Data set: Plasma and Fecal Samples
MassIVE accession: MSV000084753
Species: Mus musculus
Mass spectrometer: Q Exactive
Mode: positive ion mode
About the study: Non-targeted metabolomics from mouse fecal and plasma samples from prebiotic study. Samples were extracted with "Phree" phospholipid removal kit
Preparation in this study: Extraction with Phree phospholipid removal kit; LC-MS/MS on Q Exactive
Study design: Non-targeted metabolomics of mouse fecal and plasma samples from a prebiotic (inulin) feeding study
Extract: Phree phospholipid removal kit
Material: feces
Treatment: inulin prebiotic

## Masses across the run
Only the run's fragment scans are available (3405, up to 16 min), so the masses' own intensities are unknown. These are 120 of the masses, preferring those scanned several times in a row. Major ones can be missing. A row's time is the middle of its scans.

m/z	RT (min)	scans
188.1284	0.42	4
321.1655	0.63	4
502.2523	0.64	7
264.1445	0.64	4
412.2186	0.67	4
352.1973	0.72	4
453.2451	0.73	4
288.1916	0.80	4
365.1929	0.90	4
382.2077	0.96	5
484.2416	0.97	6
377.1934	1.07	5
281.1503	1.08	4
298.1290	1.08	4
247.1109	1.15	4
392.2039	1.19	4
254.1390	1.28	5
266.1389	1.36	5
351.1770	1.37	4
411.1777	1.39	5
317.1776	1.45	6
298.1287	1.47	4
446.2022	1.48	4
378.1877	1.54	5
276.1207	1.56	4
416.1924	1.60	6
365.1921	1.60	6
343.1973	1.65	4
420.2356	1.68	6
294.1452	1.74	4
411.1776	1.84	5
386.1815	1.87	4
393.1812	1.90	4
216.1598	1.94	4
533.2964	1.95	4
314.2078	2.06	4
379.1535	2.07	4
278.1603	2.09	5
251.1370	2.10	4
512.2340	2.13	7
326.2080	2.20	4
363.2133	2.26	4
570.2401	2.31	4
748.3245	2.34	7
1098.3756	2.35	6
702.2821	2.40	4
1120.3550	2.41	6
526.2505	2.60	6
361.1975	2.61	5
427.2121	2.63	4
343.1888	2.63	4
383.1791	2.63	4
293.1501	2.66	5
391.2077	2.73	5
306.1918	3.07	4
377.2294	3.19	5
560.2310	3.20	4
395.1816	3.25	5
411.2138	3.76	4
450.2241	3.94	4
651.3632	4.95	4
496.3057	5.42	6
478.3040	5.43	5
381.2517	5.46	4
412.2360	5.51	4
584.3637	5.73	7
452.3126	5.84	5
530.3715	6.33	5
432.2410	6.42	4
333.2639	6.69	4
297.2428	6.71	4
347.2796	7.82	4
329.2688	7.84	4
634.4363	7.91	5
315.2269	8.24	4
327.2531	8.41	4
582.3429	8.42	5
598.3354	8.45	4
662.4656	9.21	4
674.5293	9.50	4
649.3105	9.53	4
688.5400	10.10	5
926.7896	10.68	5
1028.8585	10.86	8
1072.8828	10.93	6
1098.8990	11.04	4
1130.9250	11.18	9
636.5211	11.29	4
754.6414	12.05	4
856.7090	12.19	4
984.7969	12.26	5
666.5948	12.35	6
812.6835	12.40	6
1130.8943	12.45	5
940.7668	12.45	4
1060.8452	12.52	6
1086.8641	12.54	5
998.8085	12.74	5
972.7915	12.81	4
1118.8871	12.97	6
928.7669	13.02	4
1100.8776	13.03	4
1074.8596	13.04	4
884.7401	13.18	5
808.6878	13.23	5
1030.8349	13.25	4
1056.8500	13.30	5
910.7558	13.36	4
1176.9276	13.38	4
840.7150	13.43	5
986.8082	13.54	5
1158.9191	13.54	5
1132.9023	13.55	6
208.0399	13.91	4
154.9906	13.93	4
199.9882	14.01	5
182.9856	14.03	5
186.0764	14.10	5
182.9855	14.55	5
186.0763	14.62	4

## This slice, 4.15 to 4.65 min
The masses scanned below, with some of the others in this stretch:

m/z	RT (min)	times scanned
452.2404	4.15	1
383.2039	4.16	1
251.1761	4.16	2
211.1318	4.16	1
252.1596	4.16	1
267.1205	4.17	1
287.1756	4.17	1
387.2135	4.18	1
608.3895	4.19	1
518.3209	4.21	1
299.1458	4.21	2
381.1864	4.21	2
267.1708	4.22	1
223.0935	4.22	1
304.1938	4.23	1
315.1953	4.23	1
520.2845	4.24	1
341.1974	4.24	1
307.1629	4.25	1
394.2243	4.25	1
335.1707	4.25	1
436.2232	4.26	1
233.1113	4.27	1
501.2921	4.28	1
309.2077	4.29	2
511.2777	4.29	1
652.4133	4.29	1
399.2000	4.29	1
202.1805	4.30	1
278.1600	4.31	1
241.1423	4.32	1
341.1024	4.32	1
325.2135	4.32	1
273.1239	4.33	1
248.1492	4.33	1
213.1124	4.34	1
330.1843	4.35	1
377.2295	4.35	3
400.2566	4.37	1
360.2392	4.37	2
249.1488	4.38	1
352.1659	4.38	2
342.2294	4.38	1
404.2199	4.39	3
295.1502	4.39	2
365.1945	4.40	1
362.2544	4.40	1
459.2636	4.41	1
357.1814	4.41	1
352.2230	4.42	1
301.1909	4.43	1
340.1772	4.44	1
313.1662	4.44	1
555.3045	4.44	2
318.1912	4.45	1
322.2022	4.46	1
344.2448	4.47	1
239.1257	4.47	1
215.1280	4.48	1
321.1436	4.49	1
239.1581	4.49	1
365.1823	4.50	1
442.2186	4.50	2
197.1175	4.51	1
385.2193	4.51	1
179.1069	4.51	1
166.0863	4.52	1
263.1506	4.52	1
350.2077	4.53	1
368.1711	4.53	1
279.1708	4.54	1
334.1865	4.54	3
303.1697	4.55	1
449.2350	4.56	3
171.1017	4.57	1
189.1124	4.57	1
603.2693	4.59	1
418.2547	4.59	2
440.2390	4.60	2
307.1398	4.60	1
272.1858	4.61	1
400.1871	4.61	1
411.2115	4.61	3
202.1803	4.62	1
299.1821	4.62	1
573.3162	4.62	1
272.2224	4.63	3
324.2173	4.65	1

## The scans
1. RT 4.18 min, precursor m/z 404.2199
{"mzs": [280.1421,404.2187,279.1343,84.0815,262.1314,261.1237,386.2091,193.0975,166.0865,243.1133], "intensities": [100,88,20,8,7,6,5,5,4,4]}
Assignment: Low-mass fragments fit 84.0815 C5H10N+. Tentative formulas, best first: C21H30N3O5+ 0.21.

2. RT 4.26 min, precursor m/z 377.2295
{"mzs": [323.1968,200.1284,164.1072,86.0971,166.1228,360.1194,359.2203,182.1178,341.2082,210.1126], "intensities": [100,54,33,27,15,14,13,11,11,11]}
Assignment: Likely formula C17H32N2O7 ([M+H]+, ion C17H33N2O7+). Confidence 0.86.
Peaks: 341.2082 C17H29N2O5+ | 323.1968 C17H27N2O4+ | 200.1284 C10H18NO3+ | 182.1178 C10H16NO2+ | 166.1228 C10H16NO+ | 164.1072 C10H14NO+ | 86.0971 C5H12N+

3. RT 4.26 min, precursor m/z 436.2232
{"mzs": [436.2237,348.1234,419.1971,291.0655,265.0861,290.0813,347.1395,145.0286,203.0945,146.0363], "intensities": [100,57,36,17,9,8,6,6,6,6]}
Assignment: Likely formula C25H29N3O4 ([M+H]+, ion C25H30N3O4+). Confidence 0.85.
Peaks: 436.2237 C25H30N3O4+ (precursor) | 419.1971 C25H27N2O4+ | 348.1234 C21H18NO4+ | 347.1395 C21H19N2O3+ | 291.0655 C18H11O4+ | 290.0813 C18H12NO3+ | 265.0861 C17H13O3+ | 145.0286 C9H5O2+
Structure candidates for C25H29N3O4 [M+H]+, most likely first: Cadabicine, O=C1C=Cc2ccc(O)c(c2)Oc2ccc(cc2)C=CC(=O)NCCCNCCCCN1 22% | O=C1C=Cc2ccc(cc2)Oc2cc(ccc2O)C=CC(=O)NCCCNCCCCN1 (in silico) 6% | not listed 72%

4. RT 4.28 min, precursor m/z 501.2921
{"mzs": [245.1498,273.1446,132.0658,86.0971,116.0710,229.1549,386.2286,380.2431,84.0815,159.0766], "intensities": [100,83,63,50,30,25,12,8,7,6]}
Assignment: Ion formula probably C23H41N4O8+. Confidence 0.73.
Peaks: 386.2286 C18H32N3O6+ | 380.2431 C21H34NO5+ | 273.1446 C12H21N2O5+ | 245.1498 C11H21N2O4+ | 229.1549 C11H21N2O3+ | 159.0766 C6H11N2O3+ | 132.0658 C5H10NO3+ | 116.0710 C5H10NO2+ | 86.0971 C5H12N+ | 84.0815 C5H10N+

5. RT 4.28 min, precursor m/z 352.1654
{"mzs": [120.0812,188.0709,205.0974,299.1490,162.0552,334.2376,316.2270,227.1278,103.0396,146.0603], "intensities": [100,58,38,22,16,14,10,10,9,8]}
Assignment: Level 3: C20H21N3O3 | [M+H]+ | H-phe-trp-oh or isomer | NC(Cc1ccccc1)C(=O)NC(Cc1c[nH]c2ccccc12)C(=O)O.
Peaks: 205.0974 C11H13N2O2+ | 188.0709 C11H10NO2+ | 146.0603 C9H8NO+ | 120.0812 C8H10N+

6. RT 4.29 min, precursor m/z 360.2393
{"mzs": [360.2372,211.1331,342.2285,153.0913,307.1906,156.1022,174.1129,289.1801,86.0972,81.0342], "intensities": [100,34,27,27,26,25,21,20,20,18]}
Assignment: Ion formula probably C18H34NO6+. Confidence 0.53.
Peaks: 360.2372 C18H34NO6+ (precursor) | 342.2285 C18H32NO5+ | 307.1906 C18H27O4+ | 289.1801 C18H25O3+ | 211.1331 C12H19O3+ | 174.1129 C8H16NO3+ | 156.1022 C8H14NO2+ | 153.0913 C9H13O2+ | 86.0972 C5H12N+ | 81.0342 C5H5O+

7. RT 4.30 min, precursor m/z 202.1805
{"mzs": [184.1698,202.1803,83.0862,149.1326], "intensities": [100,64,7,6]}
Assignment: [M+H]+ of C11H23NO2; probably 11-aminoundecanoicacid, NCCCCCCCCCCC(=O)O or a near isomer. Confidence 0.72.
Peaks: 202.1803 C11H24NO2+ (precursor) | 184.1698 C11H22NO+ | 149.1326 C11H17+ | 83.0862 C6H11+

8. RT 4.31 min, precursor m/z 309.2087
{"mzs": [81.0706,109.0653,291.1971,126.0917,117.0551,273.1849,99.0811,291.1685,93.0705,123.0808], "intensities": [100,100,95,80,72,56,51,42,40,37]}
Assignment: Low-mass fragments fit 109.0653 C7H9O+, 99.0811 C6H11O+, 93.0705 C7H9+, 81.0706 C6H9+.

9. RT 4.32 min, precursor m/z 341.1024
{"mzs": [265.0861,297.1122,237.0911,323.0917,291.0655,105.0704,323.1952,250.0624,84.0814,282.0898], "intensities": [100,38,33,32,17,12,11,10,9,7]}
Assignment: Likely formula C19H16O6 ([M+H]+, ion C19H17O6+). Confidence 0.94.
Peaks: 323.0917 C19H15O5+ | 297.1122 C18H17O4+ | 291.0655 C18H11O4+ | 265.0861 C17H13O3+ | 250.0624 C16H10O3+• | 237.0911 C16H13O2+ | 105.0704 C8H9+

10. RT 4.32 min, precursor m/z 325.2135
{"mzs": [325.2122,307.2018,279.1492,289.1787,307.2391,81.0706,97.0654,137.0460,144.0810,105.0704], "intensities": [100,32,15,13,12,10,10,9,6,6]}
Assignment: Low-mass fragments fit 105.0704 C8H9+, 97.0654 C6H9O+, 81.0706 C6H9+.

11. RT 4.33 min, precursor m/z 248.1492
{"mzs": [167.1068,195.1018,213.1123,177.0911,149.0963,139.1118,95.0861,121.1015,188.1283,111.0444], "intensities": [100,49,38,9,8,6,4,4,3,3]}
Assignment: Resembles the [M+NH4]+ spectrum of 4-Oxododecanedioic acid (O=C(O)CCCCCCCC(=O)CCC(=O)O, m/z 262.1649); the precursor differs by -CH2. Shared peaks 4, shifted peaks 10. Ion C11H22NO5+, neutral C11H18O5. The link is tentative.
Peaks: 213.1123 C11H17O4+ | 195.1018 C11H15O3+ | 177.0911 C11H13O2+ | 167.1068 C10H15O2+ | 149.0963 C10H13O+ | 139.1118 C9H15O+ | 121.1015 C9H13+ | 111.0444 C6H7O2+ | 95.0861 C7H11+

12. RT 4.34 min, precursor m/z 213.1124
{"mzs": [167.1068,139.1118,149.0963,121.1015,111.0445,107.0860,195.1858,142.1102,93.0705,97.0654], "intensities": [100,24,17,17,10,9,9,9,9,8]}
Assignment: Comes out with scan 11, and together they fit one molecule, C11H18O5, as [M+NH4]+ there and [M+H-H2O]+ here. That would make the ion C11H17O4+.
Peaks: 167.1068 C10H15O2+ | 149.0963 C10H13O+ | 139.1118 C9H15O+ | 121.1015 C9H13+ | 111.0445 C6H7O2+ | 107.0860 C8H11+ | 97.0654 C6H9O+ | 93.0705 C7H9+

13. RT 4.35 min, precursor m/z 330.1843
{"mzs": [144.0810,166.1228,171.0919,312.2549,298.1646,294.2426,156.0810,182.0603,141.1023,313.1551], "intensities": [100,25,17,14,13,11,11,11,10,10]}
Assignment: Tentative formulas, best first: C15H28N3O3S+ 0.63; C23H24NO+ 0.36. If right, neutral C15H27N3O3S, [M+H]+. Assuming C15H28N3O3S+: fragment formulas: 182.0603 C4H12N3O3S+, 171.0919 C11H11N2+, 166.1228 C10H16NO+, 156.0810 C11H10N+, 144.0810 C10H10N+, 141.1023 C7H13N2O+.

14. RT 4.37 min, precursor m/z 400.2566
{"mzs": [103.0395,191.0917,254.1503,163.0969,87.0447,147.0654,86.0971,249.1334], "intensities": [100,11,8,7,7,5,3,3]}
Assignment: Likely formula C17H34O9 ([M+NH4]+, ion C17H38NO9+). Confidence 0.95.
Peaks: 191.0917 C8H15O5+ | 163.0969 C7H15O4+ | 147.0654 C6H11O4+ | 103.0395 C4H7O3+ | 87.0447 C4H7O2+

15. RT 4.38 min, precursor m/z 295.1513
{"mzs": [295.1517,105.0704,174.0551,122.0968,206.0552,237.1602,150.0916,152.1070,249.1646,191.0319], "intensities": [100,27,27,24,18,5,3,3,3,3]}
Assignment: Ion formula probably C14H24NaO5+. This spectrum alone may not be enough to confirm it.

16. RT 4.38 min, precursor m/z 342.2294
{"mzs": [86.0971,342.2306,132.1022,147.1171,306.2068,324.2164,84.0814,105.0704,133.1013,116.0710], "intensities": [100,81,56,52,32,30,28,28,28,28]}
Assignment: Low-mass fragments fit 147.1171 C11H15+, 133.1013 C10H13+, 132.1022 C6H14NO2+, 116.0710 C5H10NO2+, 105.0704 C8H9+, 86.0971 C5H12N+, 84.0814 C5H10N+. Possible markers: 86.0971 (leucine or isoleucine immonium), 84.0814 (lysine or pipecolate immonium).

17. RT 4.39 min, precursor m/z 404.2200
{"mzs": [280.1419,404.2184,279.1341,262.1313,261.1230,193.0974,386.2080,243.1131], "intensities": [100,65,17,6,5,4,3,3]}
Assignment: Tentative formulas, best first: C21H30N3O5+ 0.14.

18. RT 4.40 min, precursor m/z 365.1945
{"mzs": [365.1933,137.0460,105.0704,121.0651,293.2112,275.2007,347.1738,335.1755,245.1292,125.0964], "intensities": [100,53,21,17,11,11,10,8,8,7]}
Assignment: Ion formula probably C18H30NaO6+. Another ion of the same compound would help confirm this.

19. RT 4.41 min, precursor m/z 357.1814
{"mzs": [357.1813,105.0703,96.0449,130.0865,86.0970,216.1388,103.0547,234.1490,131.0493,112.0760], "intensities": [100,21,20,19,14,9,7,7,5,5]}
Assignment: C20H25N2O4+ fits the precursor's mass; [M+H]+ of C20H24N2O4. Structure not assigned.
Peaks: 357.1813 C20H25N2O4+ (precursor) | 234.1490 C14H20NO2+ | 216.1388 C14H18NO+ | 131.0493 C9H7O+ | 130.0865 C6H12NO2+ | 112.0760 C6H10NO+ | 105.0703 C8H9+ | 103.0547 C8H7+ | 96.0449 C5H6NO+ | 86.0970 C5H12N+

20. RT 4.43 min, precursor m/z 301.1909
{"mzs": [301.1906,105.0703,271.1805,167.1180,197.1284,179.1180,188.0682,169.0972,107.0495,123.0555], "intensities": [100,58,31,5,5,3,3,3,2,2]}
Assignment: Likely formula C18H24N2O2 ([M+H]+, ion C18H25N2O2+). Confidence 0.80.
Peaks: 301.1906 C18H25N2O2+ (precursor) | 271.1805 C17H23N2O+ | 197.1284 C10H17N2O2+ | 179.1180 C10H15N2O+ | 169.0972 C8H13N2O2+ | 167.1180 C9H15N2O+ | 107.0495 C7H7O+ | 105.0703 C8H9+

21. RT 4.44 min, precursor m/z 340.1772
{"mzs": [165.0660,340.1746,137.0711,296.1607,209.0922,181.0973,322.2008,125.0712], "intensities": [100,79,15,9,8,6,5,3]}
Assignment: Unknown.

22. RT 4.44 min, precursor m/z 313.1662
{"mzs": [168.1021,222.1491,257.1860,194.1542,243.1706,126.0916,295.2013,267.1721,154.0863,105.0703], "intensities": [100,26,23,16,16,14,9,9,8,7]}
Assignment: Low-mass fragments fit 126.0916 C7H12NO+, 105.0703 C8H9+. Tentative formulas, best first: C17H21N4O2+ 0.12.

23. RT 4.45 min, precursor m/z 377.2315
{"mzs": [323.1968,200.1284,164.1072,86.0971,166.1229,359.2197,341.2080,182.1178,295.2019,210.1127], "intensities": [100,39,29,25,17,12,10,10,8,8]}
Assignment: Low-mass fragments fit 86.0971 C5H12N+. Possible markers: 86.0971 (leucine or isoleucine immonium).

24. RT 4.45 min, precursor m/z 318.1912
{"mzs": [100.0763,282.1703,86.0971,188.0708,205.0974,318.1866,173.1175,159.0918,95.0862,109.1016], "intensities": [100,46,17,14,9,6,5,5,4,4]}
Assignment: Ion formula probably C15H28NO6+. This spectrum alone may not be enough to confirm it. Confidence 0.69.
Peaks: 282.1703 C15H24NO4+ | 173.1175 C9H17O3+ | 109.1016 C8H13+ | 95.0862 C7H11+

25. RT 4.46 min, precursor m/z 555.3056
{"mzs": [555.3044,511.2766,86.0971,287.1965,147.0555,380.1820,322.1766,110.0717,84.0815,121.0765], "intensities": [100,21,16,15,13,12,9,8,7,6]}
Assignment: Low-mass fragments fit 121.0765 C7H9N2+, 86.0971 C5H12N+, 84.0815 C5H10N+. Possible markers: 86.0971 (leucine or isoleucine immonium), 84.0815 (lysine or pipecolate immonium).

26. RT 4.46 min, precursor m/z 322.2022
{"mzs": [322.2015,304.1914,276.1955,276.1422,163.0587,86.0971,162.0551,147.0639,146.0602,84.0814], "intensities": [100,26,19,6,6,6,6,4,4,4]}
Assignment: Ion formula C18H28NO4+; adduct and structure open. Confidence 0.94.
Peaks: 322.2015 C18H28NO4+ (precursor) | 304.1914 C18H26NO3+ | 276.1955 C17H26NO2+ | 162.0551 C9H8NO2+ | 146.0602 C9H8NO+ | 86.0971 C5H12N+ | 84.0814 C5H10N+

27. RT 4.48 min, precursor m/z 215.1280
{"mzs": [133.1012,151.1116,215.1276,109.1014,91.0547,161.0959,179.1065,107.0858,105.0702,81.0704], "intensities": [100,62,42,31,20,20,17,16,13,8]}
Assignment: Tentative: 2-Undecenedioic acid (C11H18O4, [M+H]+), O=C(O)C=CCCCCCCCC(=O)O, or a close isomer. Lipid shorthand: FA 11:2;O2.
Peaks: 215.1276 C11H19O4+ (precursor) | 151.1116 C10H15O+ | 133.1012 C10H13+ | 109.1014 C8H13+ | 107.0858 C8H11+ | 105.0702 C8H9+ | 91.0547 C7H7+ | 81.0704 C6H9+

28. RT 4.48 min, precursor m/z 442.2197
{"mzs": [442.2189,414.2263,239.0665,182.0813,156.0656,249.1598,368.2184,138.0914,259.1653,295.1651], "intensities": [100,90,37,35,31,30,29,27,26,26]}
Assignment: Precursor loses CO to 414.2263, C2H2O3 to 368.2184. Tentative formulas, best first: C20H32N3O8+ 0.33.

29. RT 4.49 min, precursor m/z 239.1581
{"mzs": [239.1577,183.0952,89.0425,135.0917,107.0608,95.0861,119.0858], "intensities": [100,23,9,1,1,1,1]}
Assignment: Ion formula C13H23N2S+; adduct and structure open. Confidence 0.91.
Peaks: 239.1577 C13H23N2S+ (precursor) | 183.0952 C9H15N2S+ | 135.0917 C8H11N2+ | 89.0425 C4H9S+

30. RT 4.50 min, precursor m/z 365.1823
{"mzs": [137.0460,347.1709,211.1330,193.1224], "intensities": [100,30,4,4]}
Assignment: Likely formula C17H24N4O5 ([M+H]+, ion C17H25N4O5+). Confidence 0.96. Likely class: Purine nucleosides.
Peaks: 347.1709 C17H23N4O4+ | 137.0460 C5H5N4O+

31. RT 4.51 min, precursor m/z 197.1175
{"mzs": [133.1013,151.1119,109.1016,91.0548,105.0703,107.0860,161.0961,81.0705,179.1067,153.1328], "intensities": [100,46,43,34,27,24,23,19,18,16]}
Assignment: Elutes with scan 27, and together they fit one molecule, C11H18O4, as [M+H]+ there and [M+H-H2O]+ here. So this ion is probably C11H17O3+.
Peaks: 179.1067 C11H15O2+ | 161.0961 C11H13O+ | 151.1119 C10H15O+ | 133.1013 C10H13+ | 109.1016 C8H13+ | 107.0860 C8H11+ | 105.0703 C8H9+ | 91.0548 C7H7+ | 81.0705 C6H9+

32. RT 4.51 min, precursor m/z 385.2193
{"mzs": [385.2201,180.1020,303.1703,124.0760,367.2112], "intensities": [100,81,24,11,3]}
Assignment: Ion formula C18H34NaO7+; adduct and structure open. Another ion of the same compound would help confirm this. Some main peaks are unassigned, so the spectrum may be mixed.

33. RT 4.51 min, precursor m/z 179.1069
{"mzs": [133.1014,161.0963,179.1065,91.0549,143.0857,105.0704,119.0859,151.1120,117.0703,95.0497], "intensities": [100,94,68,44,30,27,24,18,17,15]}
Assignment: Comes out with scan 27, and the two masses fit one molecule, C11H18O4, as [M+H]+ there and [M+H-2H2O]+ here. That would make the ion C11H15O2+.
Peaks: 179.1065 C11H15O2+ (precursor) | 161.0963 C11H13O+ | 151.1120 C10H15O+ | 143.0857 C11H11+ | 133.1014 C10H13+ | 119.0859 C9H11+ | 117.0703 C9H9+ | 105.0704 C8H9+ | 95.0497 C6H7O+ | 91.0549 C7H7+

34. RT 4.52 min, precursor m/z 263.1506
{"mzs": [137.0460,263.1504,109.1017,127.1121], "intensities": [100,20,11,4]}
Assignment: Ion formula probably C12H23O6+. This scan alone may not settle the call. Some main peaks are unassigned, so the spectrum may be mixed.

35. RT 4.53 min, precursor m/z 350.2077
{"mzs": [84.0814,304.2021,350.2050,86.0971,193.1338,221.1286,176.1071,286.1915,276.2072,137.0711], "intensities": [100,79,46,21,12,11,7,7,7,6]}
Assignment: Ion formula probably C18H28N3O4+. Confidence 0.77.
Peaks: 350.2050 C18H28N3O4+ (precursor) | 304.2021 C17H26N3O2+ | 286.1915 C17H24N3O+ | 276.2072 C16H26N3O+ | 221.1286 C12H17N2O2+ | 193.1338 C11H17N2O+ | 176.1071 C11H14NO+ | 137.0711 C7H9N2O+ | 86.0971 C5H12N+ | 84.0814 C5H10N+

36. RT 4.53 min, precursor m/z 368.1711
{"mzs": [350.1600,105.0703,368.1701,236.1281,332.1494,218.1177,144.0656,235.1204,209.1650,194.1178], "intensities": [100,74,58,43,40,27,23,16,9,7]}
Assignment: Likely formula C18H25NO7 ([M+H]+, ion C18H26NO7+). Confidence 0.71.
Peaks: 368.1701 C18H26NO7+ (precursor) | 350.1600 C18H24NO6+ | 332.1494 C18H22NO5+ | 236.1281 C13H18NO3+ | 235.1204 C13H17NO3+• | 218.1177 C13H16NO2+ | 194.1178 C11H16NO2+ | 144.0656 C6H10NO3+ | 105.0703 C8H9+

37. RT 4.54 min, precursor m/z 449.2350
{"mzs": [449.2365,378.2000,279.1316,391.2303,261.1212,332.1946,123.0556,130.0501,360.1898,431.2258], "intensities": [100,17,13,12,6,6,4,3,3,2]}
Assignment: Ion formula probably C19H38NaO10+. Another ion of the same compound would help confirm this.

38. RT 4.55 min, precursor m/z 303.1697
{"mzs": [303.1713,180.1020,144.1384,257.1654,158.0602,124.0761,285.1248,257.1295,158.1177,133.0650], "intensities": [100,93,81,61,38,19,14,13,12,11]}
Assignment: Ion formula C17H23N2O3+; adduct and structure open. Confidence 0.99.
Peaks: 303.1713 C17H23N2O3+ (precursor) | 257.1654 C16H21N2O+ | 257.1295 C15H17N2O2+ | 180.1020 C10H14NO2+ | 158.1177 C8H16NO2+ | 158.0602 C10H8NO+ | 144.1384 C8H18NO+ | 133.0650 C9H9O+ | 124.0761 C7H10NO+

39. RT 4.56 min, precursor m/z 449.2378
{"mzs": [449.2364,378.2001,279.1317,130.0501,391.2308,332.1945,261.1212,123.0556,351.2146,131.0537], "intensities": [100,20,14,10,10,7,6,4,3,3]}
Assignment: Low-mass fragments fit 130.0501 C5H8NO3+, 123.0556 C6H7N2O+.

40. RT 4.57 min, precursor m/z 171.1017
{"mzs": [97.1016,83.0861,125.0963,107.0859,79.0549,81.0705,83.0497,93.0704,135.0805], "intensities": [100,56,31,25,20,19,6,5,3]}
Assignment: Ion formula C9H15O3+; adduct and structure open. Confidence 1.00.
Peaks: 125.0963 C8H13O+ | 107.0859 C8H11+ | 97.1016 C7H13+ | 93.0704 C7H9+ | 83.0861 C6H11+ | 83.0497 C5H7O+ | 81.0705 C6H9+ | 79.0549 C6H7+

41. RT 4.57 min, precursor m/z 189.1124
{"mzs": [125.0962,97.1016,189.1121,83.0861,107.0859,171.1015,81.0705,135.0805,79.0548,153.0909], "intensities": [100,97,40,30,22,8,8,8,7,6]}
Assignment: Neutral formula C9H16O4 ([M+H]+); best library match Azelaic acid, SMILES O=C(O)CCCCCCCC(=O)O.
Peaks: 189.1121 C9H17O4+ (precursor) | 171.1015 C9H15O3+ | 153.0909 C9H13O2+ | 135.0805 C9H11O+ | 125.0962 C8H13O+ | 107.0859 C8H11+ | 97.1016 C7H13+ | 83.0861 C6H11+ | 81.0705 C6H9+ | 79.0548 C6H7+

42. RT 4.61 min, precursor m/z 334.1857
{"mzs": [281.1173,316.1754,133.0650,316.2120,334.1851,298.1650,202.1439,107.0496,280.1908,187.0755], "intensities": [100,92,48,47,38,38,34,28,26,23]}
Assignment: Ion formula probably C15H28NO7+. Confidence 0.53.
Peaks: 334.1851 C15H28NO7+ (precursor) | 316.1754 C15H26NO6+ | 298.1650 C15H24NO5+ | 202.1439 C10H20NO3+ | 187.0755 C12H11O2+ | 133.0650 C9H9O+ | 107.0496 C7H7O+

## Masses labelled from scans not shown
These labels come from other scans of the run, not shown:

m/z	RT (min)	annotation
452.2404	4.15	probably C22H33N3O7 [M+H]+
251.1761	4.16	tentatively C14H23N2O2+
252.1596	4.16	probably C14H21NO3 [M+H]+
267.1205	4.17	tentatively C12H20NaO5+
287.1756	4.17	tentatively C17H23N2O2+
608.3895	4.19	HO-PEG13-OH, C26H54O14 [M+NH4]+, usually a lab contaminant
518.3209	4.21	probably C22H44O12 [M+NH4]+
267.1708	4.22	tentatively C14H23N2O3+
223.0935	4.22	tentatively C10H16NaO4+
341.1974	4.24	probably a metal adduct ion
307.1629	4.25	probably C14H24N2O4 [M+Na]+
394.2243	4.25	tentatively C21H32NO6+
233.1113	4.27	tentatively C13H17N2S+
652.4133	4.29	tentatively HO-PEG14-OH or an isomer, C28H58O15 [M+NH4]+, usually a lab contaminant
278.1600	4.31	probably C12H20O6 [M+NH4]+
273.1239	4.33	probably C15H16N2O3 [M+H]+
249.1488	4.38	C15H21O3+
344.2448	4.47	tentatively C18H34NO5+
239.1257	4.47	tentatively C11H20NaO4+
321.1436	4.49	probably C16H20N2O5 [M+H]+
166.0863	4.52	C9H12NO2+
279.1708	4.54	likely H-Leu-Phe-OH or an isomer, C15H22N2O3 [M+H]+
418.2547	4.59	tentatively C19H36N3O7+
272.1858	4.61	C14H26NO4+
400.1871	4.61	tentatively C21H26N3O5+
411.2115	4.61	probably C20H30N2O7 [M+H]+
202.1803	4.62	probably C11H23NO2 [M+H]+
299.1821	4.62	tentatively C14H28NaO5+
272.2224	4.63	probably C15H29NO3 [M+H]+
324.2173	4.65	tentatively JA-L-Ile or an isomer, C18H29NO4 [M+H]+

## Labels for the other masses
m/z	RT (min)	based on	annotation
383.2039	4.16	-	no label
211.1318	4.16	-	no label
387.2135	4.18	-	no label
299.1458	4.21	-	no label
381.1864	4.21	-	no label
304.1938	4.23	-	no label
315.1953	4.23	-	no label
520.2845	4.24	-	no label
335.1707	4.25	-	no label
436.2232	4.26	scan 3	probably C25H29N3O4 [M+H]+
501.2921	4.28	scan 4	tentatively C23H41N4O8+
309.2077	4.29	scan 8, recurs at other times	no label (perhaps background, or a peak's tail)
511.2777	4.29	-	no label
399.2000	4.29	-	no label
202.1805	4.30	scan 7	likely 11-aminoundecanoicacid or an isomer, C11H23NO2 [M+H]+, usually a lab contaminant
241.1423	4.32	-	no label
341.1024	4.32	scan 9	probably C19H16O6 [M+H]+
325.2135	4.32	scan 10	no label
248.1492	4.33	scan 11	probably C11H18O5 [M+NH4]+
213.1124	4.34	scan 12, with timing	probably [M+H-H2O]+ of the molecule that gives 248.1492 (C11H18O5)
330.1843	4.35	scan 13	no label
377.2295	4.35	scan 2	probably C17H32N2O7 [M+H]+
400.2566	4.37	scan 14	probably C17H34O9 [M+NH4]+
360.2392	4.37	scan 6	tentatively C18H34NO6+
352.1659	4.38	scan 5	tentatively H-phe-trp-oh or an isomer, C20H21N3O3 [M+H]+
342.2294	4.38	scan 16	no label
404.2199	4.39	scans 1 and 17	no label
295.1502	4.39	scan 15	tentatively C14H24NaO5+
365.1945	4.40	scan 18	tentatively C18H30NaO6+
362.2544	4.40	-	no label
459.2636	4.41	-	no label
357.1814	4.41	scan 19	probably C20H24N2O4 [M+H]+
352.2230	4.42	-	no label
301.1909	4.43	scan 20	probably C18H24N2O2 [M+H]+
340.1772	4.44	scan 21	no label
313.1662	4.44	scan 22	no label
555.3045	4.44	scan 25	no label
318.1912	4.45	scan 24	tentatively C15H28NO6+
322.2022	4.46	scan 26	C18H28NO4+
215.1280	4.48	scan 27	tentatively 2-Undecenedioic acid or an isomer, C11H18O4 [M+H]+
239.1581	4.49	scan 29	C13H23N2S+
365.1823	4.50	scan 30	probably C17H24N4O5 [M+H]+
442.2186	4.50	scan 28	no label
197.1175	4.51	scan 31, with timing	probably [M+H-H2O]+ of the molecule that gives 215.1280 (tentatively 2-Undecenedioic acid or an isomer)
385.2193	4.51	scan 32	probably C18H34NaO7+ (the spectrum may be mixed)
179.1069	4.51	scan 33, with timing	probably [M+H-2H2O]+ of the molecule that gives 215.1280 (tentatively 2-Undecenedioic acid or an isomer)
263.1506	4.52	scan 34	tentatively C12H23O6+ (the spectrum may be mixed)
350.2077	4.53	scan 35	tentatively C18H28N3O4+
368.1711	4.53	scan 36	probably C18H25NO7 [M+H]+
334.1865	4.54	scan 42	tentatively C15H28NO7+
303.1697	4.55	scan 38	C17H23N2O3+
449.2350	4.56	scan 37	tentatively C19H38NaO10+
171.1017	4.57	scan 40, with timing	probably [M+H-H2O]+ of the molecule that gives 189.1124 (putatively Azelaic acid)
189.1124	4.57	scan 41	putatively Azelaic acid, C9H16O4 [M+H]+
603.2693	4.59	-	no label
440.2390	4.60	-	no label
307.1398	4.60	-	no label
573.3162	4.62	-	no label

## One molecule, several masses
- At 4.33 min, 2 masses probably come from one molecule, C11H18O5: 248.1492 [M+NH4]+ and 213.1124 [M+H-H2O]+.
- At 4.48 min, 3 masses probably come from one molecule, tentatively 2-Undecenedioic acid or an isomer (C11H18O4): 215.1280 [M+H]+, 197.1175 [M+H-H2O]+ and 179.1069 [M+H-2H2O]+.
- At 4.57 min, 2 masses probably come from one molecule, putatively Azelaic acid (C9H16O4): 189.1124 [M+H]+ and 171.1017 [M+H-H2O]+.